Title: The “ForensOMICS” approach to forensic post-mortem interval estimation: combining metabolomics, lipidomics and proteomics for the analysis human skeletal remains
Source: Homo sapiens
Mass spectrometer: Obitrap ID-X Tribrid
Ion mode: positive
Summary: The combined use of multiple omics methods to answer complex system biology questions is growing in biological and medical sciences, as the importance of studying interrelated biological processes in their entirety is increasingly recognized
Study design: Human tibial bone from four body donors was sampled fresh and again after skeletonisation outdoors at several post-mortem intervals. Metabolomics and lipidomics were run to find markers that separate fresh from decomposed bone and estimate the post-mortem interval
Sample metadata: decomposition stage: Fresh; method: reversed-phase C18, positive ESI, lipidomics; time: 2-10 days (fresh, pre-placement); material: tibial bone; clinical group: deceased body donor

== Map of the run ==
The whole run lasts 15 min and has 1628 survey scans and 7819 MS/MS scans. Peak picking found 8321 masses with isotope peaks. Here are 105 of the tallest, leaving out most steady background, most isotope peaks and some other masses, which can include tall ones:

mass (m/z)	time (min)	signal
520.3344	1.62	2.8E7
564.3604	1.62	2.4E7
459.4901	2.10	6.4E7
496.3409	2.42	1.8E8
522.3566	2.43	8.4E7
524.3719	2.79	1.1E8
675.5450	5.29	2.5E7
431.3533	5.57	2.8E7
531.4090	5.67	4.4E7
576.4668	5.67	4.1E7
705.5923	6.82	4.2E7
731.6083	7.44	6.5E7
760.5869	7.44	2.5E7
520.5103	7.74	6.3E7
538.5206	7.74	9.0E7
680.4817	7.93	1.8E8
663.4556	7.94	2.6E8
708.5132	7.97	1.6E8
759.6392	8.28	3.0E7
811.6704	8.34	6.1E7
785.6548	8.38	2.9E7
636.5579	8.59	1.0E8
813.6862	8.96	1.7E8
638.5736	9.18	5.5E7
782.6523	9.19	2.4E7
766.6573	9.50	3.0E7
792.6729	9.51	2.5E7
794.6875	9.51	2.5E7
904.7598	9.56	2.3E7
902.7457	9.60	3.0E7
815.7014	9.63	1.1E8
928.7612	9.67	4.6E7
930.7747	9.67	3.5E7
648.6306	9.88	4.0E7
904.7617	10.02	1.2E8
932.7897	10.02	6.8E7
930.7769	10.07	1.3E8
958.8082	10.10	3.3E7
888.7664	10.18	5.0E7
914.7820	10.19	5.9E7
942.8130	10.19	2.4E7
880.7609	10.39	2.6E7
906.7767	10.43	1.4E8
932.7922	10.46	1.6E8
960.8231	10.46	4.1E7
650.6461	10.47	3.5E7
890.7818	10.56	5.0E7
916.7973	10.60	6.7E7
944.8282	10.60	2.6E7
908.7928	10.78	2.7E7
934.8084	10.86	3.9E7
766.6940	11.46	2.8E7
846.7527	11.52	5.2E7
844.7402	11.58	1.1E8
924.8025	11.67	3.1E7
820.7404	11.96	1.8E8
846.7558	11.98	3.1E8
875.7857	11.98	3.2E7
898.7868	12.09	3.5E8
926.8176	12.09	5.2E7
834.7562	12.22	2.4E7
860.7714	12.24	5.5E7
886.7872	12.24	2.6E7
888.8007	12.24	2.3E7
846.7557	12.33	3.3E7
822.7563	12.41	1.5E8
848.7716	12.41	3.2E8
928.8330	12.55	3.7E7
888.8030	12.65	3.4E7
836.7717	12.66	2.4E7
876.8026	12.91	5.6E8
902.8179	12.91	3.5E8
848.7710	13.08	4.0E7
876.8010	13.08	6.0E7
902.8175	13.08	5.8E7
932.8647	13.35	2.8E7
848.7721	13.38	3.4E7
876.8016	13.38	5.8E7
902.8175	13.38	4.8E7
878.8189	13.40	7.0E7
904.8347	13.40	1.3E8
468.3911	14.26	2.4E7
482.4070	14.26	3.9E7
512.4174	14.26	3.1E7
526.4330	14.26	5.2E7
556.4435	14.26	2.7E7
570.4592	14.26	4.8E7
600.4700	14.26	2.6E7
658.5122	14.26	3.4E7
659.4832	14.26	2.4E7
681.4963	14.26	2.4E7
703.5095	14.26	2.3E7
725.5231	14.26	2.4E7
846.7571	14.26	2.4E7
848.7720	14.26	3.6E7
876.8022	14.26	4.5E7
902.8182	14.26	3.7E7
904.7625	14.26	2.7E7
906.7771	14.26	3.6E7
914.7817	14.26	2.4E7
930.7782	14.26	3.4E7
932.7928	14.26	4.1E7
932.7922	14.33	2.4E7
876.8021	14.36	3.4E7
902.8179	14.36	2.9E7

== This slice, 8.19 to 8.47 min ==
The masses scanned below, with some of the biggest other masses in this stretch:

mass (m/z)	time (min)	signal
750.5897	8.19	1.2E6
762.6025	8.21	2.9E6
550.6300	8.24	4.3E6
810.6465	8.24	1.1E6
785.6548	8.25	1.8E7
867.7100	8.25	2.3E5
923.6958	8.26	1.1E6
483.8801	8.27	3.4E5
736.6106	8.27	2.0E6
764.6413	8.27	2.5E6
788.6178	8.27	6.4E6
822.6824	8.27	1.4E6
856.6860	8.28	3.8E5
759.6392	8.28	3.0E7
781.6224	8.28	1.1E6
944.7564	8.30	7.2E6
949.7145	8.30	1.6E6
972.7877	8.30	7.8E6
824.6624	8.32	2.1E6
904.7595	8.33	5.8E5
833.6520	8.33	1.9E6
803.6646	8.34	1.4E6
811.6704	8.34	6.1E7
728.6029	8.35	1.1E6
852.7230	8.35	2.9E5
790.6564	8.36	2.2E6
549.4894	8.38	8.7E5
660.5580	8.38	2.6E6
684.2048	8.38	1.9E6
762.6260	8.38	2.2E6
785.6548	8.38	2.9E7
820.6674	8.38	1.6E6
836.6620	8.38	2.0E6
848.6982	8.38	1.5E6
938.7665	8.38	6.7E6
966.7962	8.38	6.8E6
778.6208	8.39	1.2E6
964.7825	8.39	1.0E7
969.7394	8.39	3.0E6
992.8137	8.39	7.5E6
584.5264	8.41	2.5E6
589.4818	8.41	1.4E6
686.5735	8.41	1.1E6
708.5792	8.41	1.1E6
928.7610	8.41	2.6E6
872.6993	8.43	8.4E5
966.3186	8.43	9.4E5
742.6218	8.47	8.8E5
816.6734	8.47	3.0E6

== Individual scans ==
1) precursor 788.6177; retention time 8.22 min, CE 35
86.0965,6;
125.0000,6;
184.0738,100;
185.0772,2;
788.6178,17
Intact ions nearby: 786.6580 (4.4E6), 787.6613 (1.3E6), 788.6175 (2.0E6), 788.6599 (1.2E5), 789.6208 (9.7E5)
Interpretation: Lipid: PC 36:1 (C44H86NO8P, [M+H]+).
Assigned peaks:
  86.0965 C5H12N+
  125.0000 C2H6O4P+
  184.0738 C5H15NO4P+
  788.6178 precursor

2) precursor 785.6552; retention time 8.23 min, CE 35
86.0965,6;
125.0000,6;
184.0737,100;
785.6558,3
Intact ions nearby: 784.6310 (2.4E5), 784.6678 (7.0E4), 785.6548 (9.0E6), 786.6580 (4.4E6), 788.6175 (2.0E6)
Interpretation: [M+H]+ of SM 40:2;O2, C45H89N2O6P. (p = 0.97).
Assigned peaks:
  86.0965 C5H12N+
  125.0000 C2H6O4P+
  184.0737 C5H15NO4P+
  785.6558 precursor

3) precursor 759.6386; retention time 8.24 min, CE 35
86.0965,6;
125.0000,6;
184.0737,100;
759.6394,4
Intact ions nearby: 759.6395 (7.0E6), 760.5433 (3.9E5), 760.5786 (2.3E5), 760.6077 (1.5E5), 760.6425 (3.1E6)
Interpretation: Likely formula C43H87N2O6P ([M+H]+, ion C43H88N2O6P+). (p = 0.97). Likely class: Sphingolipids.
Assigned peaks:
  86.0965 C5H12N+
  125.0000 C2H6O4P+
  184.0737 C5H15NO4P+
  759.6394 precursor

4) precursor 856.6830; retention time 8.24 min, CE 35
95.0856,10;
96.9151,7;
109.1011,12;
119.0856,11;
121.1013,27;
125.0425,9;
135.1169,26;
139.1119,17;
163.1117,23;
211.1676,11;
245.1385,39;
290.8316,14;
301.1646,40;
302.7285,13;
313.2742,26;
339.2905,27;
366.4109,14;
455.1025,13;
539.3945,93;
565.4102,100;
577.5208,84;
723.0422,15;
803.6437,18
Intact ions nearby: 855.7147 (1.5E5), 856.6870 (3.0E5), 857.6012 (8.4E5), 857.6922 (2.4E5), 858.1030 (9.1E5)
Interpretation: Small ions: 163.1117 C11H15O+, 139.1119 C9H15O+, 135.1169 C10H15+, 121.1013 C9H13+, 119.0856 C9H11+, 109.1011 C8H13+, 95.0856 C7H11+.

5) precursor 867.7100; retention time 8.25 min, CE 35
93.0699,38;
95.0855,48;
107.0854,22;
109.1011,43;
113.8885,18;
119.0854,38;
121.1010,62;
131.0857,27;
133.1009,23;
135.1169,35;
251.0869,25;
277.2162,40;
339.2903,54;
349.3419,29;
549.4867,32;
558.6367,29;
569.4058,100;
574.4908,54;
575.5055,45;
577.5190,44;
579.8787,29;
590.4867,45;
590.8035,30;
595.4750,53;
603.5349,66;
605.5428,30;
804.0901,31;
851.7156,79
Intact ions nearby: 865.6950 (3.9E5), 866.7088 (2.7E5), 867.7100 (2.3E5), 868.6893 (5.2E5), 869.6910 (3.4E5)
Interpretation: Small ions: 135.1169 C10H15+, 131.0857 C10H11+, 121.1010 C9H13+, 119.0854 C9H11+, 109.1011 C8H13+, 107.0854 C8H11+, 95.0855 C7H11+, 93.0699 C7H9+.

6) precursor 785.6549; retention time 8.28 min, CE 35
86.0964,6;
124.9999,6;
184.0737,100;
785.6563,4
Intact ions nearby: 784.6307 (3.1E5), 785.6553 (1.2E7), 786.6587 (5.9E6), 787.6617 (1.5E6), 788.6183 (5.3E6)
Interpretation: [M+H]+ of SM 40:2;O2, C45H89N2O6P. (p = 0.97).
Assigned peaks:
  86.0964 C5H12N+
  124.9999 C2H6O4P+
  184.0737 C5H15NO4P+
  785.6563 precursor

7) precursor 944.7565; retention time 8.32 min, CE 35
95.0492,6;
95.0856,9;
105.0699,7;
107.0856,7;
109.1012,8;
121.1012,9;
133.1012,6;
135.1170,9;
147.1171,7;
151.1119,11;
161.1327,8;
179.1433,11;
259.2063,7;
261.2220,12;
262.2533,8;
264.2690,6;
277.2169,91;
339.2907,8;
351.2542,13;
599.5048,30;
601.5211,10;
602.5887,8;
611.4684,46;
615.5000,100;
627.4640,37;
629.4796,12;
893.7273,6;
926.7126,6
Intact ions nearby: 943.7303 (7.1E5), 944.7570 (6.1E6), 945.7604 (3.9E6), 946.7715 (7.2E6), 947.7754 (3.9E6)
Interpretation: Likely formula C57H98O9 ([M+NH4]+, ion C57H102NO9+). (p = 0.84).
Assigned peaks:
  95.0492 C6H7O+
  95.0856 C7H11+
  105.0699 C8H9+
  107.0856 C8H11+
  109.1012 C8H13+
  121.1012 C9H13+
  135.1170 C10H15+
  147.1171 C11H15+
  151.1119 C10H15O+
  161.1327 C12H17+
  179.1433 C12H19O+
  259.2063 C18H27O+
  261.2220 C18H29O+
  262.2533 C18H32N+
  264.2690 C18H34N+
  277.2169 C18H29O2+
  339.2907 C21H39O3+
  351.2542 C21H35O4+
  599.5048 C39H67O4+
  601.5211 C39H69O4+
  602.5887 C40H76NO2+
  611.4684 C39H63O5+
  615.5000 C39H67O5+
  627.4640 C39H63O6+
  629.4796 C39H65O6+

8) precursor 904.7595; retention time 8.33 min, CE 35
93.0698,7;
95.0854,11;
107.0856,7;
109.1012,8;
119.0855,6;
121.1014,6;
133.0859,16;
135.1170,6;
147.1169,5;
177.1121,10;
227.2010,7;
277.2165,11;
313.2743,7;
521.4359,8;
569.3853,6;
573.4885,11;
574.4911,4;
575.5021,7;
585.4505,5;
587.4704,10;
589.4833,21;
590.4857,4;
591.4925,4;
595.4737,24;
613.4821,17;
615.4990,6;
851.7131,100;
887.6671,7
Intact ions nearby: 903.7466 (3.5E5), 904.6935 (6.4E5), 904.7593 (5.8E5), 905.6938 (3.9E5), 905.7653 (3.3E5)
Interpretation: Best ion formula, uncertain: C55H102NO8+. The spectrum may be mixed.
Assigned peaks:
  93.0698 C7H9+
  95.0854 C7H11+
  107.0856 C8H11+
  109.1012 C8H13+
  119.0855 C9H11+
  121.1014 C9H13+
  135.1170 C10H15+
  147.1169 C11H15+
  227.2010 C14H27O2+
  277.2165 C18H29O2+
  313.2743 C19H37O3+
  573.4885 C37H65O4+
  575.5021 C37H67O4+
  589.4833 C37H65O5+
  615.4990 C39H67O5+
  851.7131 C55H95O6+

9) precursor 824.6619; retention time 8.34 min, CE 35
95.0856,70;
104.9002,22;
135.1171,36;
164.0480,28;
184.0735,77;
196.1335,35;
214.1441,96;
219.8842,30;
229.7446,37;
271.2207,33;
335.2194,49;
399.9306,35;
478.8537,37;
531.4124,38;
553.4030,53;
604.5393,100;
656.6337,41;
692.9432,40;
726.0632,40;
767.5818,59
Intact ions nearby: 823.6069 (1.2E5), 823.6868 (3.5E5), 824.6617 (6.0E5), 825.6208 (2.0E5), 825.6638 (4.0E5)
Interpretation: Small ions: 135.1171 C10H15+, 95.0856 C7H11+.

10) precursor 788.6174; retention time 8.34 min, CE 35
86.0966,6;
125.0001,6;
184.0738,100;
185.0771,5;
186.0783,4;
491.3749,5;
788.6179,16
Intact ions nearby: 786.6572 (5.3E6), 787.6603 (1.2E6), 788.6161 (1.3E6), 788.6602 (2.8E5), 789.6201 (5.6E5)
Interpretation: Fragments are those of a phosphatidylcholine. Mass fits PC 36:1, C44H86NO8P, as [M+H]+.
Assigned peaks:
  86.0966 C5H12N+
  125.0001 C2H6O4P+
  184.0738 C5H15NO4P+
  788.6179 precursor

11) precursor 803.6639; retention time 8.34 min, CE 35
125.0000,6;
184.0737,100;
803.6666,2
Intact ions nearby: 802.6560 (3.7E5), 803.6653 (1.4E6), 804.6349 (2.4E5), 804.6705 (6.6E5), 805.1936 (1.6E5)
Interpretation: Best ion formula, uncertain: C45H92N2O7P+.
Assigned peaks:
  125.0000 C2H6O4P+
  184.0737 C5H15NO4P+
  803.6666 precursor

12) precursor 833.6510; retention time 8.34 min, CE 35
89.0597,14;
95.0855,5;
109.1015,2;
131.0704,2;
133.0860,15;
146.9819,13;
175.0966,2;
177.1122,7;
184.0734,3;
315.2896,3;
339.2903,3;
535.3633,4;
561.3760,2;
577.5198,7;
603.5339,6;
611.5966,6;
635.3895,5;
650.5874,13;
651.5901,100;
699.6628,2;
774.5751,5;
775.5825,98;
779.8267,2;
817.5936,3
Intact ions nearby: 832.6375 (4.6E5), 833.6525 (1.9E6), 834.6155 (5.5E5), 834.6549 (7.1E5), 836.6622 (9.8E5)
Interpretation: Composition C47H91N2NaO6P+; not identified further. (p = 0.98). Likely class: Sphingolipids.
Assigned peaks:
  95.0855 C7H11+
  146.9819 C2H5NaO4P+
  774.5751 C44H82NNaO6P+
  775.5825 C44H83NNaO6P+•

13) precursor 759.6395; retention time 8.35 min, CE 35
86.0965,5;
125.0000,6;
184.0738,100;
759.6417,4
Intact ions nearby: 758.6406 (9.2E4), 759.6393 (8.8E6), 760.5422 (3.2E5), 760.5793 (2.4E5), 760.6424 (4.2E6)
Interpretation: Likely formula C43H87N2O6P ([M+H]+, ion C43H88N2O6P+). (p = 0.97). Likely class: Sphingolipids.
Assigned peaks:
  86.0965 C5H12N+
  125.0000 C2H6O4P+
  184.0738 C5H15NO4P+
  759.6417 precursor

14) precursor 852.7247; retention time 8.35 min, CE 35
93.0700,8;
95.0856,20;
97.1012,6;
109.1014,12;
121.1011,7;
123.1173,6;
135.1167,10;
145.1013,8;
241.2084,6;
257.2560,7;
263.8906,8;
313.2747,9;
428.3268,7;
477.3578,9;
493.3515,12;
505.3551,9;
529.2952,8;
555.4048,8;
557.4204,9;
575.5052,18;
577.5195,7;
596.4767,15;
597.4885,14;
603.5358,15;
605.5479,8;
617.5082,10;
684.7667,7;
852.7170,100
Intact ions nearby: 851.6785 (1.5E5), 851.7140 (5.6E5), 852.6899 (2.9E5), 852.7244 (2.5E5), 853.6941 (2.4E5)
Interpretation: Small ions: 145.1013 C11H13+, 135.1167 C10H15+, 123.1173 C9H15+, 121.1011 C9H13+, 109.1014 C8H13+, 97.1012 C7H13+, 95.0856 C7H11+, 93.0700 C7H9+. The spectrum may be mixed.

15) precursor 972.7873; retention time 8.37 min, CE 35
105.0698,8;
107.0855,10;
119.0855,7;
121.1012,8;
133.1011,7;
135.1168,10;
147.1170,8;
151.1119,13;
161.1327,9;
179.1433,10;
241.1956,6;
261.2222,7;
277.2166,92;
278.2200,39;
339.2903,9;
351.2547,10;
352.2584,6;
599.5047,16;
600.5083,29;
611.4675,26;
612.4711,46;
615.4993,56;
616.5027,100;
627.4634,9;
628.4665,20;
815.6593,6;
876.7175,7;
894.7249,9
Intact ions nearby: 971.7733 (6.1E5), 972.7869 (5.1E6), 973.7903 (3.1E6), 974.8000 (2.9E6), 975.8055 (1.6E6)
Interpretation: Small ions: 161.1327 C12H17+, 151.1119 C10H15O+, 147.1170 C11H15+, 135.1168 C10H15+, 121.1012 C9H13+, 119.0855 C9H11+, 107.0855 C8H11+, 105.0698 C8H9+.

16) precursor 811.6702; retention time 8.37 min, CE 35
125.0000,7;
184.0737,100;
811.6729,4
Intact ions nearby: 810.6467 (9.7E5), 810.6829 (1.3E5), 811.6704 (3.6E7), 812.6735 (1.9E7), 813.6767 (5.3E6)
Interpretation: Likely formula C47H91N2O6P ([M+H]+, ion C47H92N2O6P+). (p = 0.89). Likely class: Sphingolipids.
Assigned peaks:
  125.0000 C2H6O4P+
  184.0737 C5H15NO4P+
  811.6729 precursor

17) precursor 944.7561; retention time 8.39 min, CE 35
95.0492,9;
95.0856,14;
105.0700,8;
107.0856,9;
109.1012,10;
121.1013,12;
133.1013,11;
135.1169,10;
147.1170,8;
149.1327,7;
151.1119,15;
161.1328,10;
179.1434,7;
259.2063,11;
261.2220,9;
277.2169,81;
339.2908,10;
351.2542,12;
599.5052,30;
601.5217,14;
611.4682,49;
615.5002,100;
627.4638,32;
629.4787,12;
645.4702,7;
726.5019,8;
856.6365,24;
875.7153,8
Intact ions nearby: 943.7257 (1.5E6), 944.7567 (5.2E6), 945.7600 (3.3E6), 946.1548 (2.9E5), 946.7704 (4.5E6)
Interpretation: Best ion formula, uncertain: C57H102NO9+.
Assigned peaks:
  95.0492 C6H7O+
  95.0856 C7H11+
  105.0700 C8H9+
  107.0856 C8H11+
  109.1012 C8H13+
  121.1013 C9H13+
  135.1169 C10H15+
  147.1170 C11H15+
  149.1327 C11H17+
  151.1119 C10H15O+
  161.1328 C12H17+
  179.1434 C12H19O+
  259.2063 C18H27O+
  261.2220 C18H29O+
  277.2169 C18H29O2+
  339.2908 C21H39O3+
  351.2542 C21H35O4+
  599.5052 C39H67O4+
  601.5217 C39H69O4+
  611.4682 C39H63O5+
  615.5002 C39H67O5+
  627.4638 C39H63O6+
  629.4787 C39H65O6+

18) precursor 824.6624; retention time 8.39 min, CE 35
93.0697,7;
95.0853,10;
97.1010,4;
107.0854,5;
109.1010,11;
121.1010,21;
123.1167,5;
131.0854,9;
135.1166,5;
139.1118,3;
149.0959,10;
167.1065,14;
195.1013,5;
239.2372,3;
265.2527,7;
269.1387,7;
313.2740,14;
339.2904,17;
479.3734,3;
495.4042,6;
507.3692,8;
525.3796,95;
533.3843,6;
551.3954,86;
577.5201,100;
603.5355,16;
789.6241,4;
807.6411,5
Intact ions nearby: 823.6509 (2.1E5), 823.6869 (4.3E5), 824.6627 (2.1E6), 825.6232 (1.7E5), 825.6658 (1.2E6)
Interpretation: Best ion formula, uncertain: C48H90NO9+.
Assigned peaks:
  93.0697 C7H9+
  95.0853 C7H11+
  97.1010 C7H13+
  107.0854 C8H11+
  109.1010 C8H13+
  121.1010 C9H13+
  123.1167 C9H15+
  131.0854 C10H11+
  135.1166 C10H15+
  149.0959 C10H13O+
  167.1065 C10H15O2+
  195.1013 C11H15O3+
  265.2527 C18H33O+
  269.1387 C14H21O5+
  313.2740 C19H37O3+
  339.2904 C21H39O3+
  495.4042 C30H55O5+
  507.3692 C30H51O6+
  525.3796 C30H53O7+
  551.3954 C32H55O7+
  577.5201 C37H69O4+
  603.5355 C39H71O4+
  789.6241 C48H85O8+

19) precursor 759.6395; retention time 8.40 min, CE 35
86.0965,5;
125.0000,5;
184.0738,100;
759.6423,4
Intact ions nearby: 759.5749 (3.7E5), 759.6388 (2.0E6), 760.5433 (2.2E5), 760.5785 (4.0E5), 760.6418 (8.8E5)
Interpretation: Likely formula C43H87N2O6P ([M+H]+, ion C43H88N2O6P+). (p = 0.97). Likely class: Sphingolipids.
Assigned peaks:
  86.0965 C5H12N+
  125.0000 C2H6O4P+
  184.0738 C5H15NO4P+
  759.6423 precursor

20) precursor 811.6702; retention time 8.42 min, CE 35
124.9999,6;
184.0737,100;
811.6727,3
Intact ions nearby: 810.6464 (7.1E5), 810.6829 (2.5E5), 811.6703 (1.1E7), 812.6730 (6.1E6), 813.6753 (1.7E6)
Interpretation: Likely formula C47H91N2O6P ([M+H]+, ion C47H92N2O6P+). (p = 0.90). Likely class: Sphingolipids.
Assigned peaks:
  124.9999 C2H6O4P+
  184.0737 C5H15NO4P+
  811.6727 precursor

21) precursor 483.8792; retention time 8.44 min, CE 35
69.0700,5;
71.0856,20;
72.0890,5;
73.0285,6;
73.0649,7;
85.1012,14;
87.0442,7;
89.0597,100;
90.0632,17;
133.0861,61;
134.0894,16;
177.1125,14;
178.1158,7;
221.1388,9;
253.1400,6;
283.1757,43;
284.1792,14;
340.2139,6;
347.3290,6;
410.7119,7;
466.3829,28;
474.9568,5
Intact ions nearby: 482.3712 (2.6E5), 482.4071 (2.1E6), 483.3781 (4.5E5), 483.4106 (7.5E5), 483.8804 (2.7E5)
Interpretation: Small ions: 89.0597 C4H9O2+, 87.0442 C4H7O2+, 85.1012 C6H13+, 73.0649 C4H9O+, 73.0285 C3H5O2+, 71.0856 C5H11+, 69.0700 C5H9+. The spectrum may be mixed.

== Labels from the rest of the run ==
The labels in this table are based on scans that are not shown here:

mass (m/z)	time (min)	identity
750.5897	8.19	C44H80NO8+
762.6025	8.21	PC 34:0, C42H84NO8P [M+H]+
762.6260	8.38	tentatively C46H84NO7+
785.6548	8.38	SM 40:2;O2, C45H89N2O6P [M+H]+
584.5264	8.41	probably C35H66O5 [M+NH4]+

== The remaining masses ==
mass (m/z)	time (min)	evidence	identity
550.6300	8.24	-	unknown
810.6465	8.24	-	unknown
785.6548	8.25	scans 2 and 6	SM 40:2;O2, C45H89N2O6P [M+H]+
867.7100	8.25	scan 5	unknown
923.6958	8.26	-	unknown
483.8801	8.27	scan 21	unknown
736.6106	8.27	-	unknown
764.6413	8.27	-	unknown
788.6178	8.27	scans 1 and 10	PC 36:1, C44H86NO8P [M+H]+
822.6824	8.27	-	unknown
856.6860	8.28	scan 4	unknown
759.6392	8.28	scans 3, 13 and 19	probably C43H87N2O6P [M+H]+
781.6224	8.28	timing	probably [M+Na]+ of the molecule that gives 759.6392 (C43H87N2O6P)
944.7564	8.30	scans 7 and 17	probably C57H98O9 [M+NH4]+
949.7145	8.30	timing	probably [M+Na]+ of the molecule that gives 944.7564 (C57H98O9)
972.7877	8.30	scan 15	unknown
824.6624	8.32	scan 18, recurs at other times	tentatively C48H90NO9+ (perhaps background, or a peak's tail)
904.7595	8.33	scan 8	tentatively C55H102NO8+ (the spectrum may be mixed)
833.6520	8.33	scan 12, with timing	probably [M+Na]+ of the molecule that gives 811.6704 (C47H91N2O6P)
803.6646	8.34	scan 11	tentatively C45H92N2O7P+
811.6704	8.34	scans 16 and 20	probably C47H91N2O6P [M+H]+
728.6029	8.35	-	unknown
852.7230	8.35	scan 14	unknown
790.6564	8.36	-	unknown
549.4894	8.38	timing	probably [M+H-H2O]+ of the molecule that gives 584.5264 (C35H66O5)
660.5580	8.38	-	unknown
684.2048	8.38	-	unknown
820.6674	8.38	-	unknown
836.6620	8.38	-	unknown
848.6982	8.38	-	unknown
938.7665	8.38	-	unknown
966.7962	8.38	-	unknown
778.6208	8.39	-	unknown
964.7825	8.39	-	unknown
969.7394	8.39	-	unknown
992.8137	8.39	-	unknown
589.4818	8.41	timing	probably [M+Na]+ of the molecule that gives 584.5264 (C35H66O5)
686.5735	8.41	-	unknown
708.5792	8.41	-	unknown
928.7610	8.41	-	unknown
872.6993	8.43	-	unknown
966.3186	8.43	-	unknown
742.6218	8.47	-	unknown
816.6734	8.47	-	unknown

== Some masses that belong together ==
- At 8.28 min, 2 masses probably come from one molecule, C43H87N2O6P: 759.6392 [M+H]+ and 781.6224 [M+Na]+.
- At 8.30 min, 2 masses probably come from one molecule, C57H98O9: 944.7564 [M+NH4]+ and 949.7145 [M+Na]+.
- At 8.34 min, 2 masses probably come from one molecule, C47H91N2O6P: 811.6704 [M+H]+ and 833.6520 [M+Na]+.
- At 8.41 min, 3 masses probably come from one molecule, C35H66O5: 584.5264 [M+NH4]+, 589.4818 [M+Na]+ and 549.4894 [M+H-H2O]+.